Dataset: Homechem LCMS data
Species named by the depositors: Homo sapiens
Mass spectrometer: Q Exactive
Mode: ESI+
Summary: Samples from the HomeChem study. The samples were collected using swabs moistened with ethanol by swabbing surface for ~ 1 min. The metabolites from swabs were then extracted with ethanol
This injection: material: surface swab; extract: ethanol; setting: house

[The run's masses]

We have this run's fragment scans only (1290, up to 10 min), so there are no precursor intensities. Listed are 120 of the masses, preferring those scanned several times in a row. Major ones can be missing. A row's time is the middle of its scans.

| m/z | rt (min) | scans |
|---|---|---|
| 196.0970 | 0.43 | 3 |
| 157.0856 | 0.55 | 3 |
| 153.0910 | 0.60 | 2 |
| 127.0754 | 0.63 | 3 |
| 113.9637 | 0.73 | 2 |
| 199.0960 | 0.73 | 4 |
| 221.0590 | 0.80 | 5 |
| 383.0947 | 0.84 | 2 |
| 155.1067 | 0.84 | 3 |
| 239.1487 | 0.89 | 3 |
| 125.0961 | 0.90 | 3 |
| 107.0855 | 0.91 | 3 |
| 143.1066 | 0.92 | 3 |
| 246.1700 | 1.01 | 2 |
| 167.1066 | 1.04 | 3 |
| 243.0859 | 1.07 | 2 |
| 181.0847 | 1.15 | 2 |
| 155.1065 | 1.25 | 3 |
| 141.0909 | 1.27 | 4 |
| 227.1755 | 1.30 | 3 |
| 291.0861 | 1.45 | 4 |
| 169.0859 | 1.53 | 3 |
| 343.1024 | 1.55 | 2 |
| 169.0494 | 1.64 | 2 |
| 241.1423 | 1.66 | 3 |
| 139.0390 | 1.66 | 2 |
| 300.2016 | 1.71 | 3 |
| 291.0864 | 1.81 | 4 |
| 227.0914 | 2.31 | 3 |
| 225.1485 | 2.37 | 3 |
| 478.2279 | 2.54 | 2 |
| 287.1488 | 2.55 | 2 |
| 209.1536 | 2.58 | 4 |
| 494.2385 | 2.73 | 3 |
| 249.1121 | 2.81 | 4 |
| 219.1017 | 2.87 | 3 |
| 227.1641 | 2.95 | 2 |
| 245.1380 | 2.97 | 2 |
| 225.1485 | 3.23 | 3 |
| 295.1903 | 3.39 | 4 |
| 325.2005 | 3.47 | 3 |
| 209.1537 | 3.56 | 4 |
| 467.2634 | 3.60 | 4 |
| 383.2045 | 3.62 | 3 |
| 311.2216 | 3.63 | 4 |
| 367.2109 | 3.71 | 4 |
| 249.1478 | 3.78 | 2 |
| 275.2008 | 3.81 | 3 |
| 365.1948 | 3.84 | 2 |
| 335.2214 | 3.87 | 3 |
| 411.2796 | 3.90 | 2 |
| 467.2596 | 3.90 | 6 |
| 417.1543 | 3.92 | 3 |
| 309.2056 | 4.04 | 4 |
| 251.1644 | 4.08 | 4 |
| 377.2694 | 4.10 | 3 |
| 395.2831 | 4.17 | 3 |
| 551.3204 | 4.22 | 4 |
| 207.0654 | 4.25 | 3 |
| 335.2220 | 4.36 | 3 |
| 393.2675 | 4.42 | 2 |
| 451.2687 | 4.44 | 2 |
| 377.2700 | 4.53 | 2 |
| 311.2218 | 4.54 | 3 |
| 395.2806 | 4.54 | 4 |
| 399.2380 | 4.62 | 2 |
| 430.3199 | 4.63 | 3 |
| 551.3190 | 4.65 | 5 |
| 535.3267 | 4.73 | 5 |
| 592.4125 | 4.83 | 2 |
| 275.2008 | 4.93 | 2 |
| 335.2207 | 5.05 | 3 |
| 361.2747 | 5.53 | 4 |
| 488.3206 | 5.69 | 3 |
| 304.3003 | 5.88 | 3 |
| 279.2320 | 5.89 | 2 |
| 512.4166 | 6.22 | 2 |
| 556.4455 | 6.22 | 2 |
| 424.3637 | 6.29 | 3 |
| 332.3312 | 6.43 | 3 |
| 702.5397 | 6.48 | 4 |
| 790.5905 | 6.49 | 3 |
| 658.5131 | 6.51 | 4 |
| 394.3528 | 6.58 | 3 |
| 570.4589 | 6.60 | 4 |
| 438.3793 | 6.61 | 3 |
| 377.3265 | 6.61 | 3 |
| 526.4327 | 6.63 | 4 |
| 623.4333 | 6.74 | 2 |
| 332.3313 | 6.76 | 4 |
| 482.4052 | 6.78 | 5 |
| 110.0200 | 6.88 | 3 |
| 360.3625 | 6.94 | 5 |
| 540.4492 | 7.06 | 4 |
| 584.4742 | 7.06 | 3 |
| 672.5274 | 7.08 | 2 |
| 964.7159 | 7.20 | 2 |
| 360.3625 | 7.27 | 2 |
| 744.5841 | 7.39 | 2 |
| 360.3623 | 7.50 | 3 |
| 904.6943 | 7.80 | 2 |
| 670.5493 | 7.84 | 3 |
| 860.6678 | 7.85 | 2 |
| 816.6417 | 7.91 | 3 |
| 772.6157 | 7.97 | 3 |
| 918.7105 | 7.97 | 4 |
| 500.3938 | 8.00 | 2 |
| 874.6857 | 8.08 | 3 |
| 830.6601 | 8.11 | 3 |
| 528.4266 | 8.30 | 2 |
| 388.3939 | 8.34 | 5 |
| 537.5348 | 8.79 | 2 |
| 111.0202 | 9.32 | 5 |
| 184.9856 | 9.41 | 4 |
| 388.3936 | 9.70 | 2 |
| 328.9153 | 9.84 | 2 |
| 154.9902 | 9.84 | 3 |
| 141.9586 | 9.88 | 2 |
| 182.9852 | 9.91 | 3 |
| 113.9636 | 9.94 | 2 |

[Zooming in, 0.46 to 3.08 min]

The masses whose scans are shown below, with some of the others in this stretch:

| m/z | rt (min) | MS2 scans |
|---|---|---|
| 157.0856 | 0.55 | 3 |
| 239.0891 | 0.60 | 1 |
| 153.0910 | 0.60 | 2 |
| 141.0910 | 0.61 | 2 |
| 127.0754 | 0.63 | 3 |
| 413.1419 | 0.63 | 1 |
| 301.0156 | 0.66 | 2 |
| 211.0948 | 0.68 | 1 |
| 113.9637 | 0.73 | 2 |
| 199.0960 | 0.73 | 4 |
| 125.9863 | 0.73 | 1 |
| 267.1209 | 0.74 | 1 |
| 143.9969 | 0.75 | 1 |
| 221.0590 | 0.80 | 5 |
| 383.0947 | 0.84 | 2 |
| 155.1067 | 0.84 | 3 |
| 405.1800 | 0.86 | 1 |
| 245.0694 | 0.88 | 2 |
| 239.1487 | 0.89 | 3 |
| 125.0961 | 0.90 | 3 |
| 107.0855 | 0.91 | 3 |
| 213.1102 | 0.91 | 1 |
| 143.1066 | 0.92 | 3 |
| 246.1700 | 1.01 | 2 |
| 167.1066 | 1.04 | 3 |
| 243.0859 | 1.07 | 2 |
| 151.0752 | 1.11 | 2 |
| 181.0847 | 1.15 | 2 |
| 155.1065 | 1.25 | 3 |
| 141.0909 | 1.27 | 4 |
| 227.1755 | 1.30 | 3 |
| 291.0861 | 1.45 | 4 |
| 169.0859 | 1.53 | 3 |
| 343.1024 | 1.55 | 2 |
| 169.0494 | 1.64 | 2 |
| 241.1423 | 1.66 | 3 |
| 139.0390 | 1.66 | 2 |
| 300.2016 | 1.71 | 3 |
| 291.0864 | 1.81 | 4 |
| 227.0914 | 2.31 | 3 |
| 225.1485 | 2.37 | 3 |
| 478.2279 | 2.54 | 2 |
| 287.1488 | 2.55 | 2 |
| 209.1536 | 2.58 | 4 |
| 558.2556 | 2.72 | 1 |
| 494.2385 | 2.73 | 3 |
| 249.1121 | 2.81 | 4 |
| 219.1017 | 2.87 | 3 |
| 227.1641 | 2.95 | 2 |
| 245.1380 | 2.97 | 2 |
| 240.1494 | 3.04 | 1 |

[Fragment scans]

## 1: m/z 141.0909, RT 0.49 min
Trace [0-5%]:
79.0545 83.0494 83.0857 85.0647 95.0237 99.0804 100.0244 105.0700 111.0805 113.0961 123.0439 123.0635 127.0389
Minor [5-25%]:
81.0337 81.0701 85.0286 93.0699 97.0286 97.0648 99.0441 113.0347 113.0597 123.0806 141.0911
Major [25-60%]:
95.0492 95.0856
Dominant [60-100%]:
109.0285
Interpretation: The ion is C8H13O2+. A better scan would help confirm this.
Assigned peaks: 81.0337 C5H5O+ (loss of C3H8O); 81.0701 C6H9+ (loss of C2H4O2); 85.0286 C4H5O2+ (loss of C4H8); 93.0699 C7H9+ (loss of CH4O2); 95.0492 C6H7O+ (loss of C2H6O); 95.0856 C7H11+ (loss of CH2O2); 97.0286 C5H5O2+ (loss of C3H8); 97.0648 C6H9O+ (loss of C2H4O); 99.0441 C5H7O2+ (loss of C3H6); 111.0805 C7H11O+ (loss of CH2O); 113.0597 C6H9O2+ (loss of C2H4); 123.0806 C8H11O+ (loss of H2O); 141.0911 C8H13O2+ precursor

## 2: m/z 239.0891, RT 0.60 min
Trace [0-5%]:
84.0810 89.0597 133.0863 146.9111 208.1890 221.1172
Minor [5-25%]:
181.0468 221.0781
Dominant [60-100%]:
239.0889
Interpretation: Precursor loses H2O to 221.0781. Small ions: 133.0863 C6H13O3+, 89.0597 C4H9O2+, 84.0810 C5H10N+. Commonly read as 89.0597 (polyethylene glycol unit), though other structures fit.

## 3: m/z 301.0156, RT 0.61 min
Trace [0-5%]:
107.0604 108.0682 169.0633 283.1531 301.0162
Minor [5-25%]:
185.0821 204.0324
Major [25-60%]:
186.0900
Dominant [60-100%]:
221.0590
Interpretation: Precursor loses SO3 to 221.0590. Ranked ion formulas (unconfirmed): C10H10ClN4O3S+ 0.35.

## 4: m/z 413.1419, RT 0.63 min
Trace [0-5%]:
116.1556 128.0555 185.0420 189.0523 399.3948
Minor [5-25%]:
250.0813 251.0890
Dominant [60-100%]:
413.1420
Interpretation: Tentatively COc1cc(CC(O)CO)cc(OC)c1OC1OC(CO)C(O)C(O)C1O or a related isomer (C17H26O10, [M+Na]+).
Assigned peaks: 185.0420 C6H10NaO5+; 189.0523 C9H10NaO3+; 250.0813 C11H15NaO5+•; 251.0890 C11H16NaO5+; 413.1420 C17H26NaO10+ precursor

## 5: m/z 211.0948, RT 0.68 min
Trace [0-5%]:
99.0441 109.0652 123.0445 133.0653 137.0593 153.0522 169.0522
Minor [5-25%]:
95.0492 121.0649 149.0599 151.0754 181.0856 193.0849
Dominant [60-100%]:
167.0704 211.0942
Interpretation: Tentative composition C9H16NaO4+. A better scan would help confirm this.

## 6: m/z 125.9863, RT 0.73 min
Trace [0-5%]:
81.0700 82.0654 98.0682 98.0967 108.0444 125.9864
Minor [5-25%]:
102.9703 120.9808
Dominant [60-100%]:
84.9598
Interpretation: Likely calcium adduct ion: CaC3H4NO2+.

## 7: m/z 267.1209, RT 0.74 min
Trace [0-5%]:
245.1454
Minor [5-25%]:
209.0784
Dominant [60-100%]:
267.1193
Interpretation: Tentative composition C12H20NaO5+. A better scan would help confirm this.
Assigned peaks: 209.0784 C9H14NaO4+ (loss of C3H6O); 267.1193 C12H20NaO5+ precursor

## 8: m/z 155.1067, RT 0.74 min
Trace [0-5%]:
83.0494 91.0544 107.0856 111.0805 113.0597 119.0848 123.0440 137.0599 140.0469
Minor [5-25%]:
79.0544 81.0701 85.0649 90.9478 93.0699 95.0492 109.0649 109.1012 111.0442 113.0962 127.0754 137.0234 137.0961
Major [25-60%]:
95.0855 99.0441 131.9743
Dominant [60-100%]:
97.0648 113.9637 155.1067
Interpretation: C9H15O2+; most likely C9H14O2 as [M+H]+. No structure assigned.
Assigned peaks: 79.0544 C6H7+ (loss of C3H8O2); 81.0701 C6H9+ (loss of C3H6O2); 85.0649 C5H9O+ (loss of C4H6O); 93.0699 C7H9+ (loss of C2H6O2); 95.0492 C6H7O+ (loss of C3H8O); 95.0855 C7H11+ (loss of C2H4O2); 97.0648 C6H9O+ (loss of C3H6O); 99.0441 C5H7O2+ (loss of C4H8); 107.0856 C8H11+ (loss of CH4O2); 109.0649 C7H9O+ (loss of C2H6O); 109.1012 C8H13+ (loss of CH2O2); 111.0442 C6H7O2+ (loss of C3H8); 111.0805 C7H11O+ (loss of C2H4O); 113.0597 C6H9O2+ (loss of C3H6); 113.0962 C7H13O+ (loss of C2H2O); 127.0754 C7H11O2+ (loss of C2H4); 137.0961 C9H13O+ (loss of H2O); 155.1067 C9H15O2+ precursor

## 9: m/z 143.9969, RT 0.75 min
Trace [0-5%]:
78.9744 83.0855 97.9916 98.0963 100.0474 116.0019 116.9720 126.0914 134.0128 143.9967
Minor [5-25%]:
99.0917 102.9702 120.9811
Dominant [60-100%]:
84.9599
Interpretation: Likely calcium adduct ion: CaC4H5N2Na+.

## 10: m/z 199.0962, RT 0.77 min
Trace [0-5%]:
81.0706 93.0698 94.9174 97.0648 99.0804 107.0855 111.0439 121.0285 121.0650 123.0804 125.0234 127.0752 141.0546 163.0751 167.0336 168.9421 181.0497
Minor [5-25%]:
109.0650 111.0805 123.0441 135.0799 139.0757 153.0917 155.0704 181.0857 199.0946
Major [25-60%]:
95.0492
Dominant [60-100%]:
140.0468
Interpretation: C10H15O4+; most likely C10H14O4 as [M+H]+. No structure assigned. A better scan would help confirm this.
Assigned peaks: 93.0698 C7H9+; 95.0492 C6H7O+; 109.0650 C7H9O+ (loss of C3H6O3); 111.0805 C7H11O+ (loss of C3H4O3); 123.0441 C7H7O2+ (loss of C3H8O2); 135.0799 C9H11O+ (loss of CH2O2 + H2O); 139.0757 C8H11O2+ (loss of C2H4O2); 140.0468 C7H8O3+•; 153.0917 C9H13O2+ (loss of CH2O2); 155.0704 C8H11O3+ (loss of C2H4O); 181.0857 C10H13O3+ (loss of H2O); 199.0946 C10H15O4+ precursor

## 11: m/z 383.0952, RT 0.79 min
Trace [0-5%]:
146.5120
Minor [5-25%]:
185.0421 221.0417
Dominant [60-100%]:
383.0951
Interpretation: C15H20NaO10+; most likely C15H20O10 as [M+Na]+. No structure assigned.
Candidates for C15H20O10 [M+Na]+, with the chance of each: Glucosyringic acid, COc1cc(C(=O)O)cc(OC)c1OC1OC(CO)C(O)C(O)C1O, p=0.14; Benzoic acid + 1O, 2MeO, O-Hex, COc1cc(C(=O)OC2OC(CO)C(O)C(O)C2O)cc(OC)c1O, p=0.08; COc1cc(C(=O)OC2OC(CO)C(O)C(O)C2O)cc(O)c1OC, p=0.03; none of these, p=0.75
Assigned peaks: 185.0421 C6H10NaO5+; 221.0417 C9H10NaO5+; 383.0951 C15H20NaO10+ precursor

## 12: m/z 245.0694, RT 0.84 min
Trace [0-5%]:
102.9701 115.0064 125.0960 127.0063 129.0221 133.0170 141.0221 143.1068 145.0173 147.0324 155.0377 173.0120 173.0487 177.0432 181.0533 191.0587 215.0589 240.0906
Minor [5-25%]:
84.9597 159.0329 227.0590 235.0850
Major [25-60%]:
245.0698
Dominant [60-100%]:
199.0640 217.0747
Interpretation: Likely metal adduct ion.

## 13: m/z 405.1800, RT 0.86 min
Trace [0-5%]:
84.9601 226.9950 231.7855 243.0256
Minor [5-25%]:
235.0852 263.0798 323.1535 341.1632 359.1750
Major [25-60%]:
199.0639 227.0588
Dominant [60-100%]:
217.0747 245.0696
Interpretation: Ranked ion formulas (unconfirmed): C16H29N4O6S+ 0.39; C15H35O8P2+ 0.16.

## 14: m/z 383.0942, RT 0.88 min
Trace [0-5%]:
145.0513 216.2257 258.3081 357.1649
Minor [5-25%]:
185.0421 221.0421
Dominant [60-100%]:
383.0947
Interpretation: Likely Benzoic acid + 1O, 2MeO, O-Hex, COc1cc(C(=O)OC2OC(CO)C(O)C(O)C2O)cc(OC)c1O or a close isomer (C15H20O10, [M+Na]+). Class: Tannins.
Candidates for C15H20O10 [M+Na]+, with the chance of each: Benzoic acid + 1O, 2MeO, O-Hex, COc1cc(C(=O)OC2OC(CO)C(O)C(O)C2O)cc(OC)c1O, p=0.13; Glucosyringic acid, COc1cc(C(=O)O)cc(OC)c1OC1OC(CO)C(O)C(O)C1O, p=0.04; none of these, p=0.83
Assigned peaks: 185.0421 C6H10NaO5+; 221.0421 C9H10NaO5+; 383.0947 C15H20NaO10+ precursor

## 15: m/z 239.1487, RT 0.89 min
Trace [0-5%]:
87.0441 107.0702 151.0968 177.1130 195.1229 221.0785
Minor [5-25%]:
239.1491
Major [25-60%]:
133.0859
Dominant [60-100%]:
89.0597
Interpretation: [M+H]+ of C10H22O6, probably pentaethylene glycol, OCCOCCOCCOCCOCCO. Class: Organooxygen compounds.
Candidates for C10H22O6 [M+H]+, with the chance of each: pentaethylene glycol, OCCOCCOCCOCCOCCO, p=0.90; none of these, p=0.10
Assigned peaks: 89.0597 C4H9O2+; 133.0859 C6H13O3+; 239.1491 C10H23O6+ precursor

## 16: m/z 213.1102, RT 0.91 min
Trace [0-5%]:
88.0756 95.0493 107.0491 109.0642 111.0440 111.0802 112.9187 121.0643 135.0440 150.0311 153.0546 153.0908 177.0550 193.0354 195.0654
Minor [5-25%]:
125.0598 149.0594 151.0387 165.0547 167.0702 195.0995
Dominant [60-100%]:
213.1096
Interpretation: Tentative composition C9H18NaO4+. A better scan would help confirm this.

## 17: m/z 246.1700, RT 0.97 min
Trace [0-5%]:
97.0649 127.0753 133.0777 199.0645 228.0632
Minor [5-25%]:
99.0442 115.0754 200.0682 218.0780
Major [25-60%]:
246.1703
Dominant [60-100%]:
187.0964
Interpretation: C12H24NO4+; most likely C12H24NO4 as [M]+. No structure assigned. Class: Organonitrogen compounds.
Assigned peaks: 99.0442 C5H7O2+; 115.0754 C6H11O2+; 127.0753 C7H11O2+; 187.0964 C9H15O4+ (loss of C3H9N); 246.1703 C12H24NO4+ precursor

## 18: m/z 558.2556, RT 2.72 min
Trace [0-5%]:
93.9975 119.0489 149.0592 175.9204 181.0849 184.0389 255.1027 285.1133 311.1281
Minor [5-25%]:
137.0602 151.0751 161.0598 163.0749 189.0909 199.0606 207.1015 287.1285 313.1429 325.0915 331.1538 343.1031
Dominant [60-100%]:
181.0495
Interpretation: C26H40NO12+; most likely C26H36O12 as [M+NH4]+. No structure assigned.
Assigned peaks: 137.0602 C8H9O2+; 151.0751 C9H11O2+; 161.0598 C10H9O2+; 163.0749 C10H11O2+; 181.0495 C9H9O4+; 189.0909 C12H13O2+; 199.0606 C9H11O5+; 207.1015 C12H15O3+; 255.1027 C16H15O3+; 285.1133 C17H17O4+; 287.1285 C17H19O4+; 325.0915 C15H17O8+; 331.1538 C19H23O5+; 343.1031 C15H19O9+

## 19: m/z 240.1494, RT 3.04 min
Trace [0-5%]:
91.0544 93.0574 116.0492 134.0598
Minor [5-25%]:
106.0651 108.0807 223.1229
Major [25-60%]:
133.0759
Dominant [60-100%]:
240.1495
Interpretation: Level 2: Ditolylguanidine | C15H17N3 | [M+H]+ | N(C(=N)Nc1ccccc1C)c1ccccc1C. Class: Benzenoids / Benzene and substituted derivatives.
Assigned peaks: 91.0544 C7H7+; 106.0651 C7H8N+; 108.0807 C7H10N+; 116.0492 C8H6N+; 133.0759 C8H9N2+; 223.1229 C15H15N2+ (loss of NH3); 240.1495 C15H18N3+ precursor

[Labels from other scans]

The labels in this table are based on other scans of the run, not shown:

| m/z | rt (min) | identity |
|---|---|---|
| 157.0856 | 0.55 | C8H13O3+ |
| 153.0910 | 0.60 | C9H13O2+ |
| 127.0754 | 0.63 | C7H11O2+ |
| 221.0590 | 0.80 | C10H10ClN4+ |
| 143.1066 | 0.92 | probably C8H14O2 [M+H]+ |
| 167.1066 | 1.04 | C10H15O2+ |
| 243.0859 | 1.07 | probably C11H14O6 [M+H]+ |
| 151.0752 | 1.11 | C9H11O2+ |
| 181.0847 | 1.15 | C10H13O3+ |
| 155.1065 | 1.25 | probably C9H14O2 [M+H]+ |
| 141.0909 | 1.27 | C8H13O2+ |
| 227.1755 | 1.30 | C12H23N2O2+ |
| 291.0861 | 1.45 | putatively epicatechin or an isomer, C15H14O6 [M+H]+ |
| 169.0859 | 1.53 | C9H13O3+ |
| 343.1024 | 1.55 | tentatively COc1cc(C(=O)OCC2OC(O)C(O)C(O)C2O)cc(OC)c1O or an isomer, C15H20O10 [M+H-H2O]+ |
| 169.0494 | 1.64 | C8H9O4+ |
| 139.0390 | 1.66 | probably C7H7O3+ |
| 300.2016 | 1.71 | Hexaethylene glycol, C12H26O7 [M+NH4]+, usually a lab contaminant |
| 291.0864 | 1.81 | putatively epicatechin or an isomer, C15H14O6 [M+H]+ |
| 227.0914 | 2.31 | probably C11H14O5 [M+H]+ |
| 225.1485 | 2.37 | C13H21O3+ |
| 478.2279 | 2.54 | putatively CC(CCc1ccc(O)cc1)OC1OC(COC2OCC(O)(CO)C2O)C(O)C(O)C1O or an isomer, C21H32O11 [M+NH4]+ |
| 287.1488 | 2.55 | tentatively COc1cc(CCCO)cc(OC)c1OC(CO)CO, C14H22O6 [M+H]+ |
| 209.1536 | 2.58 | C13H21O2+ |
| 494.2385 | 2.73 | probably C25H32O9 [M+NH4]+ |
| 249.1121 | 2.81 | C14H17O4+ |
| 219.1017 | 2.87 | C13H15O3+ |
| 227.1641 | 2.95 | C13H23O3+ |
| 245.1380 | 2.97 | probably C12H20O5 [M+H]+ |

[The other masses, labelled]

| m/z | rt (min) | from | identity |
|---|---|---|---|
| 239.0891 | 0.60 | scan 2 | unlabelled |
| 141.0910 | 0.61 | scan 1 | probably C8H13O2+ |
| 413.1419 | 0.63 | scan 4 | tentatively COc1cc(CC(O)CO)cc(OC)c1OC1OC(CO)C(O)C(O)C1O or an isomer, C17H26O10 [M+Na]+ |
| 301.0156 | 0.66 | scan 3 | unlabelled |
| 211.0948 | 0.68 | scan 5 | tentatively C9H16NaO4+ |
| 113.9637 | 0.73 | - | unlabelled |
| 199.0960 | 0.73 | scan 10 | probably C10H14O4 [M+H]+ |
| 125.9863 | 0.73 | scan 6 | probably a calcium adduct ion |
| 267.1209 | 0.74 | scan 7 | tentatively C12H20NaO5+ |
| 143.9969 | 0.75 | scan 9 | probably a calcium adduct ion |
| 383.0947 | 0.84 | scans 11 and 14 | likely Benzoic acid + 1O, 2MeO, O-Hex or an isomer, C15H20O10 [M+Na]+ |
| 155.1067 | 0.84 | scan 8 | probably C9H14O2 [M+H]+ |
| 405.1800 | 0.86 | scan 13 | unlabelled |
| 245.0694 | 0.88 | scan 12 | probably a metal adduct ion |
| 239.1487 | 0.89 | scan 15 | likely pentaethylene glycol, C10H22O6 [M+H]+, usually a lab contaminant |
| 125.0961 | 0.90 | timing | probably [M+H-H2O]+ of the molecule that gives 143.1066 (C8H14O2) |
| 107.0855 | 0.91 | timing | probably [M+H-2H2O]+ of the molecule that gives 143.1066 (C8H14O2) |
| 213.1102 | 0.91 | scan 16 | tentatively C9H18NaO4+ |
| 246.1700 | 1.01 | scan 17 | probably C12H24NO4 [M]+ |
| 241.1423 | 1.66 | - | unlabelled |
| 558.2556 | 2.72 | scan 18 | probably C26H36O12 [M+NH4]+ |
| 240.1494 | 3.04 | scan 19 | putatively Ditolylguanidine, C15H17N3 [M+H]+, usually a lab contaminant |

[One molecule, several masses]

- At 0.92 min, 3 masses probably come from one molecule, C8H14O2: 143.1066 [M+H]+, 125.0961 [M+H-H2O]+ and 107.0855 [M+H-2H2O]+.